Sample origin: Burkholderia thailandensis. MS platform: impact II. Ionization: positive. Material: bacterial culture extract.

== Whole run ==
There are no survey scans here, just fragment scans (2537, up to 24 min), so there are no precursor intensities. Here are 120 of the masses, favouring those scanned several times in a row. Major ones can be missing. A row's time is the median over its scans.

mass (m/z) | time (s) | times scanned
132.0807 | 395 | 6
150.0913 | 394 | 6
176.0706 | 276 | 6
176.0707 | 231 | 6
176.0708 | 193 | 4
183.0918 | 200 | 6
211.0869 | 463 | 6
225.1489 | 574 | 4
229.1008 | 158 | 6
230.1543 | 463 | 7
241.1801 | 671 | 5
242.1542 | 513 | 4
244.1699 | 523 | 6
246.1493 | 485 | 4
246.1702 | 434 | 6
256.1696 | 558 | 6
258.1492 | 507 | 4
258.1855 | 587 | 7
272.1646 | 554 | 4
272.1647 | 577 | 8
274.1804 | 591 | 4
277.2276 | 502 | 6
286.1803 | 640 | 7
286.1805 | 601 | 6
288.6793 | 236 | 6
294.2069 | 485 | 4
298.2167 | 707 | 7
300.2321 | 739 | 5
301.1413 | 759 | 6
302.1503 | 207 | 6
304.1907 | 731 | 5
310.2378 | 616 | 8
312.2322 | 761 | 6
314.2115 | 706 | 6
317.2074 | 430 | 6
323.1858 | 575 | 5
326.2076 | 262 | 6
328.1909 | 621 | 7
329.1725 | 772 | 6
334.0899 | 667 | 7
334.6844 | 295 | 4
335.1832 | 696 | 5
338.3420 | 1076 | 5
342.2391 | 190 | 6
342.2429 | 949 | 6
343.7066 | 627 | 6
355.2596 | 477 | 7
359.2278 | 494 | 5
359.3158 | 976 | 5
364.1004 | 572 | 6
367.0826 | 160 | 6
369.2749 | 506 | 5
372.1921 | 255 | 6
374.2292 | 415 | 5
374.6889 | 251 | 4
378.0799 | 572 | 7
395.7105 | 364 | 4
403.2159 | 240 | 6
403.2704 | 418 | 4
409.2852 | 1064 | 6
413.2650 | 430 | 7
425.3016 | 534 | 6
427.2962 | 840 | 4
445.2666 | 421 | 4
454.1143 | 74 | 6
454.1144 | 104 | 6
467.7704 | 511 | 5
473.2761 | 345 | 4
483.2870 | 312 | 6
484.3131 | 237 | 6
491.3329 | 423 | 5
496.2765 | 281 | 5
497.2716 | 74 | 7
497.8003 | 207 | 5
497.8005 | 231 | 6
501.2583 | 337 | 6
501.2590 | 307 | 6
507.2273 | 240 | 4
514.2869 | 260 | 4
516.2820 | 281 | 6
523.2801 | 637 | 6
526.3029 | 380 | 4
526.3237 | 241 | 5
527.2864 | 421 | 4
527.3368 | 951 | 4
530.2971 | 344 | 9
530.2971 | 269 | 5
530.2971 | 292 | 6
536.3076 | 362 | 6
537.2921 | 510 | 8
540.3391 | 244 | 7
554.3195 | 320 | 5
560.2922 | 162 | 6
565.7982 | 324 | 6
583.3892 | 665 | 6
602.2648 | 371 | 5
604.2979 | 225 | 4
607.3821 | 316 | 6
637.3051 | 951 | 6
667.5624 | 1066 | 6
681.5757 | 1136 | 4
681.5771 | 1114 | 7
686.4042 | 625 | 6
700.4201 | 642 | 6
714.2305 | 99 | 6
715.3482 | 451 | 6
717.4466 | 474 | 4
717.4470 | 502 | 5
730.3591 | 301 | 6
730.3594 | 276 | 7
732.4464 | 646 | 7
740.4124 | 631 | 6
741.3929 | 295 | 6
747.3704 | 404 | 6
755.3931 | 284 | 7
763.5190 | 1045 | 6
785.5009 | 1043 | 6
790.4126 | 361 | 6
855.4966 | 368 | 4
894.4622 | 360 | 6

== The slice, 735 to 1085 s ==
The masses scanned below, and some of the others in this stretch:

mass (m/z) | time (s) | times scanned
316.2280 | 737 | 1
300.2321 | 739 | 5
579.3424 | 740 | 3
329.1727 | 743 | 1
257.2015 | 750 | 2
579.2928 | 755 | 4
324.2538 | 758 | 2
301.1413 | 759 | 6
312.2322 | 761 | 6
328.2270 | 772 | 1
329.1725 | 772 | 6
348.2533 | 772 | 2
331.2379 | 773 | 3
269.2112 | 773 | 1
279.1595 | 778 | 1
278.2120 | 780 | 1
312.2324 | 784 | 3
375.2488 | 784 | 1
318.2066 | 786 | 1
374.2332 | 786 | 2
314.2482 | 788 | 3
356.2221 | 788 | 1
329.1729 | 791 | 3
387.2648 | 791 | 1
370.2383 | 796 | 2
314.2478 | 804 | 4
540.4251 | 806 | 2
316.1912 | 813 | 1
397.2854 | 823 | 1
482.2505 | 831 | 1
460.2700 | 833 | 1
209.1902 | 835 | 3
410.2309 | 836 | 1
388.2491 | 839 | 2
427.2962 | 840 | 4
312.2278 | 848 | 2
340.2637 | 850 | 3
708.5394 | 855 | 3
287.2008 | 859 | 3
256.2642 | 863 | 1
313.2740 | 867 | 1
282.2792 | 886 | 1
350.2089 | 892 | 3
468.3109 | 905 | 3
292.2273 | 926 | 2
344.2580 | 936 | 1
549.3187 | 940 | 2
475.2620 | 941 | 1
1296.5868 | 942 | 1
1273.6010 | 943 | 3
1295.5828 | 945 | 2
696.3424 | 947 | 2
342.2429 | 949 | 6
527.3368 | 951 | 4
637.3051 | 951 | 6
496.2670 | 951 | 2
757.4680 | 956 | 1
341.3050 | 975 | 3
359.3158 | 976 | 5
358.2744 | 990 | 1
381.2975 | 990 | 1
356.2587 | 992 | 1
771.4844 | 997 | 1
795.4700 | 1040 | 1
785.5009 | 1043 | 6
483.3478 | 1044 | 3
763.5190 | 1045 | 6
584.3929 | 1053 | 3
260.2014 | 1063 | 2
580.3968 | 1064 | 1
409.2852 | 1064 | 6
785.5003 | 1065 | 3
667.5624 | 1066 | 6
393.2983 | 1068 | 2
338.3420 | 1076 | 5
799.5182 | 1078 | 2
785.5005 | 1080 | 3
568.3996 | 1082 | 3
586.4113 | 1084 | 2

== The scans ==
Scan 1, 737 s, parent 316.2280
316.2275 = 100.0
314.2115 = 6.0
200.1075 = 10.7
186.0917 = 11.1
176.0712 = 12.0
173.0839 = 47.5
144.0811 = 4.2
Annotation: Ion C20H30NO2+, likely [M+H]+ of C20H29NO2; structure open.
Peak assignments: 144.0811: C10H10N+; 173.0839: C11H11NO+•; 176.0712: C10H10NO2+; 186.0917: C12H12NO+; 200.1075: C13H14NO+; 316.2275: C20H30NO2+ (precursor)

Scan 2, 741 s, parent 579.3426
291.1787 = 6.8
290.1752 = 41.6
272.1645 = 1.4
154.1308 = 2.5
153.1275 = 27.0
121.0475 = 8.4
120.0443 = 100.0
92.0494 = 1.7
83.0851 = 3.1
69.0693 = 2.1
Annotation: Tentative composition C34H47N2O6+.
Peak assignments: 120.0443: C7H6NO+; 153.1275: C10H17O+; 290.1752: C17H24NO3+

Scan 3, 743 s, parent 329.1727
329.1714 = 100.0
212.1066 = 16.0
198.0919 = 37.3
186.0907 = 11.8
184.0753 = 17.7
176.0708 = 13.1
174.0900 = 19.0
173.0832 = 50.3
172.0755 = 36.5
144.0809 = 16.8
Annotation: Low-mass fragments fit 144.0809 C10H10N+.

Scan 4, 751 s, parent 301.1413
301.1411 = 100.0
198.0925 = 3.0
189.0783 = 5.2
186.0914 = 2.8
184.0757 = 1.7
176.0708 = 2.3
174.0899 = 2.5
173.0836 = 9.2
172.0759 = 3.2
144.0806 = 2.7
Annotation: Probably not a sample metabolite as such: calcium adduct ion, CaC10H26N2O4Na+.

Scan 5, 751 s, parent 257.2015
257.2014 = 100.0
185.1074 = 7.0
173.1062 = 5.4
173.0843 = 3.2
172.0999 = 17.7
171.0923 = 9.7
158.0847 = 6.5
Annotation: Ion C17H25N2+, likely [M+H]+ of C17H24N2; structure open.
Peak assignments: 158.0847: C10H10N2+•; 171.0923: C11H11N2+ (loss of C6H14); 172.0999: C11H12N2+•; 185.1074: C12H13N2+ (loss of C5H12); 257.2014: C17H25N2+ (precursor)

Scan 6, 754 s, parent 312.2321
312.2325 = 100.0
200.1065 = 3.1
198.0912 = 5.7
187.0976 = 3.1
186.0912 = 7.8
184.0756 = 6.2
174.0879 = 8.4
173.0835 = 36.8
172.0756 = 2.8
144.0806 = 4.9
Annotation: Tentatively CCCCCCCCC=CCc1[nH]c2ccccc2c(=O)c1C or a related isomer (C21H29NO, [M+H]+).
Peak assignments: 144.0806: C10H10N+; 172.0756: C11H10NO+; 173.0835: C11H11NO+•; 184.0756: C12H10NO+; 186.0912: C12H12NO+; 198.0912: C13H12NO+; 200.1065: C13H14NO+; 312.2325: C21H30NO+ (precursor)

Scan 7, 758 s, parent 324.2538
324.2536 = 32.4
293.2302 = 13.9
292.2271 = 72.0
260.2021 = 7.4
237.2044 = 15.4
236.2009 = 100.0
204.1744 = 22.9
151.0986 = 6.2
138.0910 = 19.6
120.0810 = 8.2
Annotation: Tentative composition C19H34NO3+.
Peak assignments: 120.0810: C8H10N+; 138.0910: C8H12NO+; 204.1744: C14H22N+; 236.2009: C15H26NO+ (loss of C4H8O2); 292.2271: C18H30NO2+ (loss of CH4O); 324.2536: C19H34NO3+ (precursor)

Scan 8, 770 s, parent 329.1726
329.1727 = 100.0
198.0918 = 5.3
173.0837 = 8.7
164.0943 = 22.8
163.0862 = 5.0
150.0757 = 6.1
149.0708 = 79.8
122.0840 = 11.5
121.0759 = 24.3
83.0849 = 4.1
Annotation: Composition C18H26NaO4+; not identified further. Another ion of the same compound would help confirm this.

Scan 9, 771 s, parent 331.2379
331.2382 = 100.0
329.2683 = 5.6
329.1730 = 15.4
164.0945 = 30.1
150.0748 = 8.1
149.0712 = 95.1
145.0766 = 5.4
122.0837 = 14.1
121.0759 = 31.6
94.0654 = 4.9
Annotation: Tentative composition C20H31N2O2+.
Peak assignments: 94.0654: C6H8N+; 121.0759: C7H9N2+; 122.0837: C7H10N2+•; 145.0766: C9H9N2+; 149.0712: C8H9N2O+; 164.0945: C9H12N2O+•; 331.2382: C20H31N2O2+ (precursor)

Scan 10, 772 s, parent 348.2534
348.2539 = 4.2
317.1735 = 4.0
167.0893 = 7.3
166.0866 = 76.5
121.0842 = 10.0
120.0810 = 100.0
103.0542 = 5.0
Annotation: Composition C21H34NO3+; not identified further.
Peak assignments: 103.0542: C8H7+; 120.0810: C8H10N+; 166.0866: C9H12NO2+; 348.2539: C21H34NO3+ (precursor)

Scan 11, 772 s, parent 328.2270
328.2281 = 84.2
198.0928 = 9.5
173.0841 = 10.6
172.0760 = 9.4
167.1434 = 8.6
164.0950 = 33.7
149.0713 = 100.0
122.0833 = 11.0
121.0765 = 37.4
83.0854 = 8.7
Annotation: Composition C21H30NO2+; not identified further. This scan alone may not settle the call. Much of the strong signal is not assigned to this ion.

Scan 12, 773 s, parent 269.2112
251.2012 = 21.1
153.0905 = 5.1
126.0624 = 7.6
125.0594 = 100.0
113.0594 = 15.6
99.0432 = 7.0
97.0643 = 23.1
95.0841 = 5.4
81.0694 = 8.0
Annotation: Composition C16H29O3+; not identified further.
Peak assignments: 81.0694: C6H9+; 97.0643: C6H9O+; 99.0432: C5H7O2+; 113.0594: C6H9O2+; 125.0594: C7H9O2+; 153.0905: C9H13O2+; 251.2012: C16H27O2+ (loss of H2O)

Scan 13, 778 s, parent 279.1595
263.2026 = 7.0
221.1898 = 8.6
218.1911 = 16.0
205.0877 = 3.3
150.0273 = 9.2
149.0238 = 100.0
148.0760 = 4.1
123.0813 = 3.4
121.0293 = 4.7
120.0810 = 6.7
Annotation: Tentatively Dibutyl phthalate, CCCCOC(=O)c1ccccc1C(=O)OCCCC or a related isomer (C16H22O4, [M+H]+).
Chance of each structure for C16H22O4 [M+H]+: 0.36 Dibutyl phthalate, CCCCOC(=O)c1ccccc1C(=O)OCCCC; 0.06 Diisobutyl phthalate, CC(C)COC(=O)c1ccccc1C(=O)OCC(C)C; 0.04 Octyl hydrogen phthalate, CCCCCCCCOC(=O)c1ccccc1C(=O)O; 0.04 2-O-butan-2-yl 1-O-butyl benzene-1,2-dicarboxylate, CCCCOC(=O)c1ccccc1C(=O)OC(C)CC; 0.50 other
Peak assignments: 121.0293: C7H5O2+; 149.0238: C8H5O3+

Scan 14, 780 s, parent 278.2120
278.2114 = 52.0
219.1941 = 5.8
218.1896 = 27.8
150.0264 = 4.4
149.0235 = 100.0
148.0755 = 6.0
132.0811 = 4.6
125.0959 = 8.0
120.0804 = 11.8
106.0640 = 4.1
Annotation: Tentative composition C17H28NO2+. The call may need more than this one scan. Much of the strong signal is not assigned to this ion.

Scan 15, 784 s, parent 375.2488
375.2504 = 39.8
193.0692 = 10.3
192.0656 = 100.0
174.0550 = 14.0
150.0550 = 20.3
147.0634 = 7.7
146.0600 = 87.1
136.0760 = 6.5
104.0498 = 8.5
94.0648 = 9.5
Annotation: Low-mass fragments fit 136.0760 C8H10NO+, 104.0498 C7H6N+, 94.0648 C6H8N+.

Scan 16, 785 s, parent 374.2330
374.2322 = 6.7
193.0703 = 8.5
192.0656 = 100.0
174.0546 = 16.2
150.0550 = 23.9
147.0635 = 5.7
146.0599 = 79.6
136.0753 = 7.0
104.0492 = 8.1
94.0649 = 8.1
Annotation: Tentative composition C22H32NO4+. Another ion of the same compound would help confirm this.
Peak assignments: 94.0649: C6H8N+; 104.0492: C7H6N+; 136.0753: C8H10NO+; 146.0599: C9H8NO+; 150.0550: C8H8NO2+; 174.0546: C10H8NO2+; 192.0656: C10H10NO3+; 374.2322: C22H32NO4+ (precursor)

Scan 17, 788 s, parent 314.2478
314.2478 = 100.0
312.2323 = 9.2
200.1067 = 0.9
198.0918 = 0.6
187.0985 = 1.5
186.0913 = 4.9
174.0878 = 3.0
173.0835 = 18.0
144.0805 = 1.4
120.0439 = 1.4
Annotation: Likely 3-methyl-2-undecyl-1H-quinolin-4-one, CCCCCCCCCCCc1[nH]c2ccccc2c(=O)c1C or a close isomer (C21H31NO, [M+H]+).
Peak assignments: 120.0439: C7H6NO+; 144.0805: C10H10N+; 173.0835: C11H11NO+•; 186.0913: C12H12NO+; 200.1067: C13H14NO+; 314.2478: C21H32NO+ (precursor)

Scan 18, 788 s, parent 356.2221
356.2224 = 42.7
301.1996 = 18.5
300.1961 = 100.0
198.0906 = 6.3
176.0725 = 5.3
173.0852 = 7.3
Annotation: Tentative composition C22H30NO3+.
Peak assignments: 198.0906: C13H12NO+; 300.1961: C19H26NO2+ (loss of C3H4O); 356.2224: C22H30NO3+ (precursor)

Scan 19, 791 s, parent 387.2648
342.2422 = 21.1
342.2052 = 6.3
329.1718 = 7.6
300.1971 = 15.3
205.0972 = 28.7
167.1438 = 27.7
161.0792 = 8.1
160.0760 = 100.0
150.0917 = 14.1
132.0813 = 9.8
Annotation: Ion C23H35N2O3+, likely [M+H]+ of C23H34N2O3; structure open.
Peak assignments: 132.0813: C9H10N+; 150.0917: C9H12NO+; 160.0760: C10H10NO+; 167.1438: C11H19O+; 205.0972: C11H13N2O2+; 342.2052: C21H28NO3+ (loss of C2H7N); 342.2422: C22H32NO2+ (loss of CH3NO)

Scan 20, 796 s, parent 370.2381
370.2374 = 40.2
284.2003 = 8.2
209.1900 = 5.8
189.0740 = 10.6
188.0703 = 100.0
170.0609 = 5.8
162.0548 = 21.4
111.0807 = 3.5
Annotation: C23H32NO3+ fits the precursor's mass; [M+H]+ of C23H31NO3. Structure not assigned.
Peak assignments: 162.0548: C9H8NO2+; 170.0609: C11H8NO+; 188.0703: C11H10NO2+; 209.1900: C14H25O+; 284.2003: C19H26NO+ (loss of C4H6O2); 370.2374: C23H32NO3+ (precursor)

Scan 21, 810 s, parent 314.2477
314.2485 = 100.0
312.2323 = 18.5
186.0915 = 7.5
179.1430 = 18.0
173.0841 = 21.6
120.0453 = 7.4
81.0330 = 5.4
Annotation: Ion C21H32NO+, likely [M+H]+ of C21H31NO; structure open.
Chance of each structure for C21H31NO [M+H]+: 0.42 3-methyl-2-undecyl-1H-quinolin-4-one, CCCCCCCCCCCc1[nH]c2ccccc2c(=O)c1C; 0.11 1-methyl-2-undecylquinolin-4-one, CCCCCCCCCCCc1cc(=O)c2ccccc2n1C; 0.05 2-dodecan-2-yl-1H-quinolin-4-one, CCCCCCCCCCC(C)c1cc(=O)c2ccccc2[nH]1; 0.04 2-methyl-3-undecyl-1H-quinolin-4-one, CCCCCCCCCCCc1c(C)[nH]c2ccccc2c1=O; 0.04 2-Dodecyl-1H-quinolin-4-one, CCCCCCCCCCCCc1cc(=O)c2ccccc2[nH]1; 0.34 other
Peak assignments: 81.0330: C5H5O+; 120.0453: C7H6NO+; 173.0841: C11H11NO+•; 179.1430: C12H19O+; 186.0915: C12H12NO+; 314.2485: C21H32NO+ (precursor)

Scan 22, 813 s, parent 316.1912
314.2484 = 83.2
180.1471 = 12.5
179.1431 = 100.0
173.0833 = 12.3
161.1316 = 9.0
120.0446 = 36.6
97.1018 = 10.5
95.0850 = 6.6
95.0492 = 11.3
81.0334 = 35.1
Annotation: Ion C19H26NO3+, likely [M+H]+ of C19H25NO3; structure open.
Peak assignments: 81.0334: C5H5O+; 95.0492: C6H7O+; 95.0850: C7H11+; 97.1018: C7H13+; 120.0446: C7H6NO+; 161.1316: C12H17+; 173.0833: C11H11NO+•; 179.1431: C12H19O+

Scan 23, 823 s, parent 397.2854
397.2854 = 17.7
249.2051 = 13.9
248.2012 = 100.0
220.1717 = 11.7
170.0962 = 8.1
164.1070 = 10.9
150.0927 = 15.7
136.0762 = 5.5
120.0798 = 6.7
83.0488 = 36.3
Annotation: Tentative composition C25H37N2O2+.
Peak assignments: 83.0488: C5H7O+; 120.0798: C8H10N+; 136.0762: C8H10NO+; 164.1070: C10H14NO+; 170.0962: C12H12N+; 248.2012: C16H26NO+; 397.2854: C25H37N2O2+ (precursor)

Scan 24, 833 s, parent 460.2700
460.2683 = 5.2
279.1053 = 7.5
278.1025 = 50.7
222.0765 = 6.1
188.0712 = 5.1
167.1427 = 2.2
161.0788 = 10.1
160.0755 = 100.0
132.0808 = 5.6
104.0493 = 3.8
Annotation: Ranked ion formulas (unconfirmed): C26H38NO6+, score 0.84. If C26H38NO6+: fragments: 278.1025 C14H16NO5+, 222.0765 C11H12NO4+, 188.0712 C11H10NO2+, 160.0755 C10H10NO+, 132.0808 C9H10N+.

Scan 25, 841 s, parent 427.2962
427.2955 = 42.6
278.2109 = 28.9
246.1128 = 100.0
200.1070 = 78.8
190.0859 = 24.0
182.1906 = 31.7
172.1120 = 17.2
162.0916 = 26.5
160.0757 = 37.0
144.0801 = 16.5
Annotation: Ranked ion formulas (unconfirmed): C26H39N2O3+, score 0.86. If right, neutral C26H38N2O3, [M+H]+. If C26H39N2O3+: fragments: 278.2109 C17H28NO2+, 246.1128 C14H16NO3+, 200.1070 C13H14NO+, 190.0859 C11H12NO2+, 182.1906 C12H24N+, 172.1120 C12H14N+, 162.0916 C10H12NO+, 160.0757 C10H10NO+, 144.0801 C10H10N+.

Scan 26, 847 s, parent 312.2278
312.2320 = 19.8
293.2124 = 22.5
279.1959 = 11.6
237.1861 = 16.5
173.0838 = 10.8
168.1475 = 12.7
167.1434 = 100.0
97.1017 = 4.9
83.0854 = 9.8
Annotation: Low-mass fragments fit 167.1434 C11H19O+, 83.0854 C6H11+. Ranked ion formulas (unconfirmed): C16H30N3O3+, score 0.13.

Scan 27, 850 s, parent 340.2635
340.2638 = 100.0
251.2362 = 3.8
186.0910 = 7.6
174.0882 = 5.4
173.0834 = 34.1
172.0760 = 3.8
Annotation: Ion C23H34NO+, likely [M+H]+ of C23H33NO; structure open.
Peak assignments: 172.0760: C11H10NO+; 173.0834: C11H11NO+•; 186.0910: C12H12NO+; 251.2362: C17H31O+ (loss of C6H3N); 340.2638: C23H34NO+ (precursor)

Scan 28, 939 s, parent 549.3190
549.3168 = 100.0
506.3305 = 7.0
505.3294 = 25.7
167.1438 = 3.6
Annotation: Ion C32H46NaO6+, likely [M+Na]+ of C32H46O6; structure open.
Peak assignments: 167.1438: C11H19O+; 505.3294: C31H46NaO4+ (loss of CO2); 549.3168: C32H46NaO6+ (precursor)

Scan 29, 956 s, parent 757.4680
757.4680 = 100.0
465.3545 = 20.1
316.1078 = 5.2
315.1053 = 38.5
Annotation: Tentative composition C38H70NaO13+. This scan alone may not settle the call.
Chance of each structure for C38H70O13 [M+Na]+: 0.13 CCCCCCCCCCCC(CC(=O)OC(CCCCCCCCC)CC(=O)O)OC1OC(C)C(O)C(O)C1OC1OC(C)C(O)C(O)C1O (in silico); 0.87 other
Peak assignments: 315.1053: C12H20NaO8+; 465.3545: C26H50NaO5+; 757.4680: C38H70NaO13+ (precursor)

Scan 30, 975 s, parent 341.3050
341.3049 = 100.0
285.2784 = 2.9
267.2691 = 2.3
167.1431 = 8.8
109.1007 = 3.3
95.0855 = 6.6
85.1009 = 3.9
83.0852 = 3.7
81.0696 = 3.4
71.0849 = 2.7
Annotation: Composition C21H41O3+; not identified further.
Peak assignments: 71.0849: C5H11+; 81.0696: C6H9+; 83.0852: C6H11+; 85.1009: C6H13+; 95.0855: C7H11+; 109.1007: C8H13+; 167.1431: C11H19O+; 267.2691: C18H35O+ (loss of C3H6O2); 285.2784: C18H37O2+ (loss of C3H4O); 341.3049: C21H41O3+ (precursor)

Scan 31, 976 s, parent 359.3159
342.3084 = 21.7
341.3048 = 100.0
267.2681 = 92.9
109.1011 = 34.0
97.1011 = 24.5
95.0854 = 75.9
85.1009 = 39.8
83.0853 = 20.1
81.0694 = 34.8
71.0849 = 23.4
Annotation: Lipid MG 18:0 (C21H42O4, [M+H]+), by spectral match.
Peak assignments: 71.0849: C5H11+; 81.0694: C6H9+; 83.0853: C6H11+; 85.1009: C6H13+; 95.0854: C7H11+; 97.1011: C7H13+; 109.1011: C8H13+; 267.2681: C18H35O+ (loss of C3H8O3); 341.3048: C21H41O3+ (loss of H2O)

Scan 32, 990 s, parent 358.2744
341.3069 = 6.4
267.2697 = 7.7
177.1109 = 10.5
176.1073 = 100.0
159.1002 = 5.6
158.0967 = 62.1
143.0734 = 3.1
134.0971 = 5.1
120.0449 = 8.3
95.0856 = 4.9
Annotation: Tentative composition C23H36NO2+.
Peak assignments: 95.0856: C7H11+; 120.0449: C7H6NO+; 134.0971: C9H12N+; 158.0967: C11H12N+; 176.1073: C11H14NO+

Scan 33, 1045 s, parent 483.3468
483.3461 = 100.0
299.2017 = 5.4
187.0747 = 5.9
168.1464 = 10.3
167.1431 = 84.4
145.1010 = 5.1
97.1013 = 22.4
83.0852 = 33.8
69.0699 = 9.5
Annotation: Tentative composition C31H47O4+.
Peak assignments: 69.0699: C5H9+; 83.0852: C6H11+; 97.1013: C7H13+; 145.1010: C11H13+; 167.1431: C11H19O+; 187.0747: C12H11O2+; 483.3461: C31H47O4+ (precursor)

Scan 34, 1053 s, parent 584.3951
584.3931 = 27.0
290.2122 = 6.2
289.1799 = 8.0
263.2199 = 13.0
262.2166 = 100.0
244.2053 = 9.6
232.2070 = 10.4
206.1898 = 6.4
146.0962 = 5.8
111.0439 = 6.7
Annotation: Low-mass fragments fit 146.0962 C10H12N+, 111.0439 C6H7O2+.

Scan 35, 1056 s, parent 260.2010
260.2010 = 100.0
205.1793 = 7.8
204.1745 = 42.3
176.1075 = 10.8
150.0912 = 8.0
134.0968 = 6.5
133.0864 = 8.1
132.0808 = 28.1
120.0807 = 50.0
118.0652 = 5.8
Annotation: Composition C17H26NO+; not identified further.
Peak assignments: 118.0652: C8H8N+; 120.0807: C8H10N+; 132.0808: C9H10N+; 134.0968: C9H12N+; 150.0912: C9H12NO+; 176.1075: C11H14NO+ (loss of C6H12); 204.1745: C14H22N+ (loss of C3H4O); 260.2010: C17H26NO+ (precursor)

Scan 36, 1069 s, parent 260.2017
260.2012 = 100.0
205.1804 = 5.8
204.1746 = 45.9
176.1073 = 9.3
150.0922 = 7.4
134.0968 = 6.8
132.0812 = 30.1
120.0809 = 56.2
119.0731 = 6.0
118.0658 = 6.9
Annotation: Composition C17H26NO+; not identified further.
Peak assignments: 118.0658: C8H8N+; 119.0731: C8H9N+•; 120.0809: C8H10N+; 132.0812: C9H10N+; 134.0968: C9H12N+; 150.0922: C9H12NO+; 176.1073: C11H14NO+ (loss of C6H12); 204.1746: C14H22N+ (loss of C3H4O); 260.2012: C17H26NO+ (precursor)

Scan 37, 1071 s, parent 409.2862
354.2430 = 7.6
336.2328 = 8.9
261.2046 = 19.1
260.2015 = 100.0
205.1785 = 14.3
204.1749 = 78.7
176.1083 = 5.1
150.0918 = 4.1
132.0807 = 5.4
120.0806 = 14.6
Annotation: Ion C26H37N2O2+, likely [M+H]+ of C26H36N2O2; structure open.
Peak assignments: 120.0806: C8H10N+; 132.0807: C9H10N+; 150.0918: C9H12NO+; 204.1749: C14H22N+; 260.2015: C17H26NO+; 336.2328: C23H30NO+ (loss of C3H7NO); 354.2430: C23H32NO2+ (loss of C3H5N)

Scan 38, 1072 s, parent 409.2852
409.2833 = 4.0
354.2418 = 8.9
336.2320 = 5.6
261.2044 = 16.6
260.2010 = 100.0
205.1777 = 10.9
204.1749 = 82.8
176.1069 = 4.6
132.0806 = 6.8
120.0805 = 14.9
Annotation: Ion C26H37N2O2+, likely [M+H]+ of C26H36N2O2; structure open.
Peak assignments: 120.0805: C8H10N+; 132.0806: C9H10N+; 176.1069: C11H14NO+; 204.1749: C14H22N+; 260.2010: C17H26NO+; 336.2320: C23H30NO+ (loss of C3H7NO); 354.2418: C23H32NO2+ (loss of C3H5N); 409.2833: C26H37N2O2+ (precursor)

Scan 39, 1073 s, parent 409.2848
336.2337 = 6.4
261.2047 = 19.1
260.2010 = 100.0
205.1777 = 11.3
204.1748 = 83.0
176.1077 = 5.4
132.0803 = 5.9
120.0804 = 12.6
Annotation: Ion C26H37N2O2+, likely [M+H]+ of C26H36N2O2; structure open.
Peak assignments: 120.0804: C8H10N+; 132.0803: C9H10N+; 176.1077: C11H14NO+; 204.1748: C14H22N+; 260.2010: C17H26NO+

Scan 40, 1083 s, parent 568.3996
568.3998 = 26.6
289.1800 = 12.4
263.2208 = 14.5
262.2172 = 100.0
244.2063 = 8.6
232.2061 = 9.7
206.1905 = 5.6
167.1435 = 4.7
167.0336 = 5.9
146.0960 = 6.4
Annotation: The ion is best explained as C35H54NO5+.
Peak assignments: 146.0960: C10H12N+; 167.0336: C8H7O4+; 167.1435: C11H19O+; 206.1905: C14H24N+; 232.2061: C16H26N+; 244.2063: C17H26N+; 262.2172: C17H28NO+; 289.1800: C18H25O3+; 568.3998: C35H54NO5+ (precursor)

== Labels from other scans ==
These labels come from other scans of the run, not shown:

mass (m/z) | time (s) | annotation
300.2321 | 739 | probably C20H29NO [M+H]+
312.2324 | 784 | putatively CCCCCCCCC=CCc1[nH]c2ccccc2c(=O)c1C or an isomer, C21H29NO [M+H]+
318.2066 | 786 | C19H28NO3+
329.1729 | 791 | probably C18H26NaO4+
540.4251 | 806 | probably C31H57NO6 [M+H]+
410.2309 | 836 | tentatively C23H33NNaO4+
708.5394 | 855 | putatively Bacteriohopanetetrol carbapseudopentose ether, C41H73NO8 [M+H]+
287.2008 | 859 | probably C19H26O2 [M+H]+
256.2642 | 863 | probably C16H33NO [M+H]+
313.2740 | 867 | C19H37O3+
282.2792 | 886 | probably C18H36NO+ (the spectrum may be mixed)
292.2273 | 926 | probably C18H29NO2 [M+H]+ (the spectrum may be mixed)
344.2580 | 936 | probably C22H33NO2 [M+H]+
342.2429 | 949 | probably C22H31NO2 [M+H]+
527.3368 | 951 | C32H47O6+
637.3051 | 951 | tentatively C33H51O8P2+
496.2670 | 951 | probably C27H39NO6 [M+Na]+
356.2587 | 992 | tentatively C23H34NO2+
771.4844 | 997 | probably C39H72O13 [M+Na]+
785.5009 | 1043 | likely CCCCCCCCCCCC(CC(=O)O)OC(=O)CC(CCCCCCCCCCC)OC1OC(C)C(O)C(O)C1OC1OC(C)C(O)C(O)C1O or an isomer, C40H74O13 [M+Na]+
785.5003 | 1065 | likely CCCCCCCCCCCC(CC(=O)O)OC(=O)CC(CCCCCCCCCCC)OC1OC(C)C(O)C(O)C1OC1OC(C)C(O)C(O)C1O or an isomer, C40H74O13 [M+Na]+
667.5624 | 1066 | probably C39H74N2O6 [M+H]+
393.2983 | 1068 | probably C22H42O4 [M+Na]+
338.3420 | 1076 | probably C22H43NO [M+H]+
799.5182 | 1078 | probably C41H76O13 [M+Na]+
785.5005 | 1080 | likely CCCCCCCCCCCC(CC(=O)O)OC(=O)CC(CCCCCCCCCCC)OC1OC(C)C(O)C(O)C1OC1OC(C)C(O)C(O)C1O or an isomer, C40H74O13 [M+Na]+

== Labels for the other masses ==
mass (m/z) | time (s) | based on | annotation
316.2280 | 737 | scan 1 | probably C20H29NO2 [M+H]+
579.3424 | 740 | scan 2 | tentatively C34H47N2O6+
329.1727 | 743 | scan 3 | unknown
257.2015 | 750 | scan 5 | probably C17H24N2 [M+H]+
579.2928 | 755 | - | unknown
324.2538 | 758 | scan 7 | tentatively C19H34NO3+
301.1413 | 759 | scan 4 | probably a calcium adduct ion
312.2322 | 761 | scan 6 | tentatively CCCCCCCCC=CCc1[nH]c2ccccc2c(=O)c1C or an isomer, C21H29NO [M+H]+
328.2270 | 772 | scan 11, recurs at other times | probably C21H30NO2+ (the spectrum may be mixed) (perhaps background, or a peak's tail)
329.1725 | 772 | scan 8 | probably C18H26NaO4+
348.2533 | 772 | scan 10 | C21H34NO3+
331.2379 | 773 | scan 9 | tentatively C20H31N2O2+
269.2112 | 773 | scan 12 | C16H29O3+
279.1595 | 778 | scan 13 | tentatively Dibutyl phthalate or an isomer, C16H22O4 [M+H]+, usually a lab contaminant
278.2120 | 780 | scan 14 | tentatively C17H28NO2+ (the spectrum may be mixed)
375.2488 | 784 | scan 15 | unknown
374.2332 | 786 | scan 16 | tentatively C22H32NO4+
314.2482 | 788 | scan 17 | likely 3-methyl-2-undecyl-1H-quinolin-4-one or an isomer, C21H31NO [M+H]+
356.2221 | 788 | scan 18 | tentatively C22H30NO3+
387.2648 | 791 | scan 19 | probably C23H34N2O3 [M+H]+
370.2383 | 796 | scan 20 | probably C23H31NO3 [M+H]+
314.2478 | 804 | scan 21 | probably C21H31NO [M+H]+
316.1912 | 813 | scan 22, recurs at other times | probably C19H25NO3 [M+H]+ (perhaps background, or a peak's tail)
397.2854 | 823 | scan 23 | tentatively C25H37N2O2+
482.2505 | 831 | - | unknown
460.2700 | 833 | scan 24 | unknown
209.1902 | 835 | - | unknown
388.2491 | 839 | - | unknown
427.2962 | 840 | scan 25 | unknown
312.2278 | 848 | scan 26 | unknown
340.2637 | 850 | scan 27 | probably C23H33NO [M+H]+
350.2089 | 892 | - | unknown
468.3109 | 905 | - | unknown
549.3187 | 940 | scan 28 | probably C32H46O6 [M+Na]+
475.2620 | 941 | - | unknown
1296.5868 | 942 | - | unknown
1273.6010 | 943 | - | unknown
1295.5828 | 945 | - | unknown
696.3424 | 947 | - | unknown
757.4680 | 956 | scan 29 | tentatively C38H70NaO13+
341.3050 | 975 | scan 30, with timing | probably [M+H-H2O]+ of the molecule that gives 359.3158 (putatively MG 18:0)
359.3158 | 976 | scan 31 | putatively MG 18:0, C21H42O4 [M+H]+
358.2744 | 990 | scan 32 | tentatively C23H36NO2+
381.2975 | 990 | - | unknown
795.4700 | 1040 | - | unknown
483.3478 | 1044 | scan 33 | tentatively C31H47O4+
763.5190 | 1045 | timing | probably [M+H]+ of the molecule that gives 785.5009 (C40H74O13)
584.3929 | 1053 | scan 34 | unknown
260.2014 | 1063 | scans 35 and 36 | C17H26NO+
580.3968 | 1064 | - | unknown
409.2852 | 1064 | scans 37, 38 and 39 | probably C26H36N2O2 [M+H]+
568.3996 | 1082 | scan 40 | C35H54NO5+
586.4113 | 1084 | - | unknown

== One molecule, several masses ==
- At 976 s, 2 masses probably come from one molecule, putatively MG 18:0 (C21H42O4): 359.3158 [M+H]+ and 341.3050 [M+H-H2O]+.
- At 1043 s, 2 masses probably come from one molecule, likely CCCCCCCCCCCC(CC(=O)O)OC(=O)CC(CCCCCCCCCCC)OC1OC(C)C(O)C(O)C1OC1OC(C)C(O)C(O)C1O or an isomer (C40H74O13): 785.5009 [M+Na]+ and 763.5190 [M+H]+.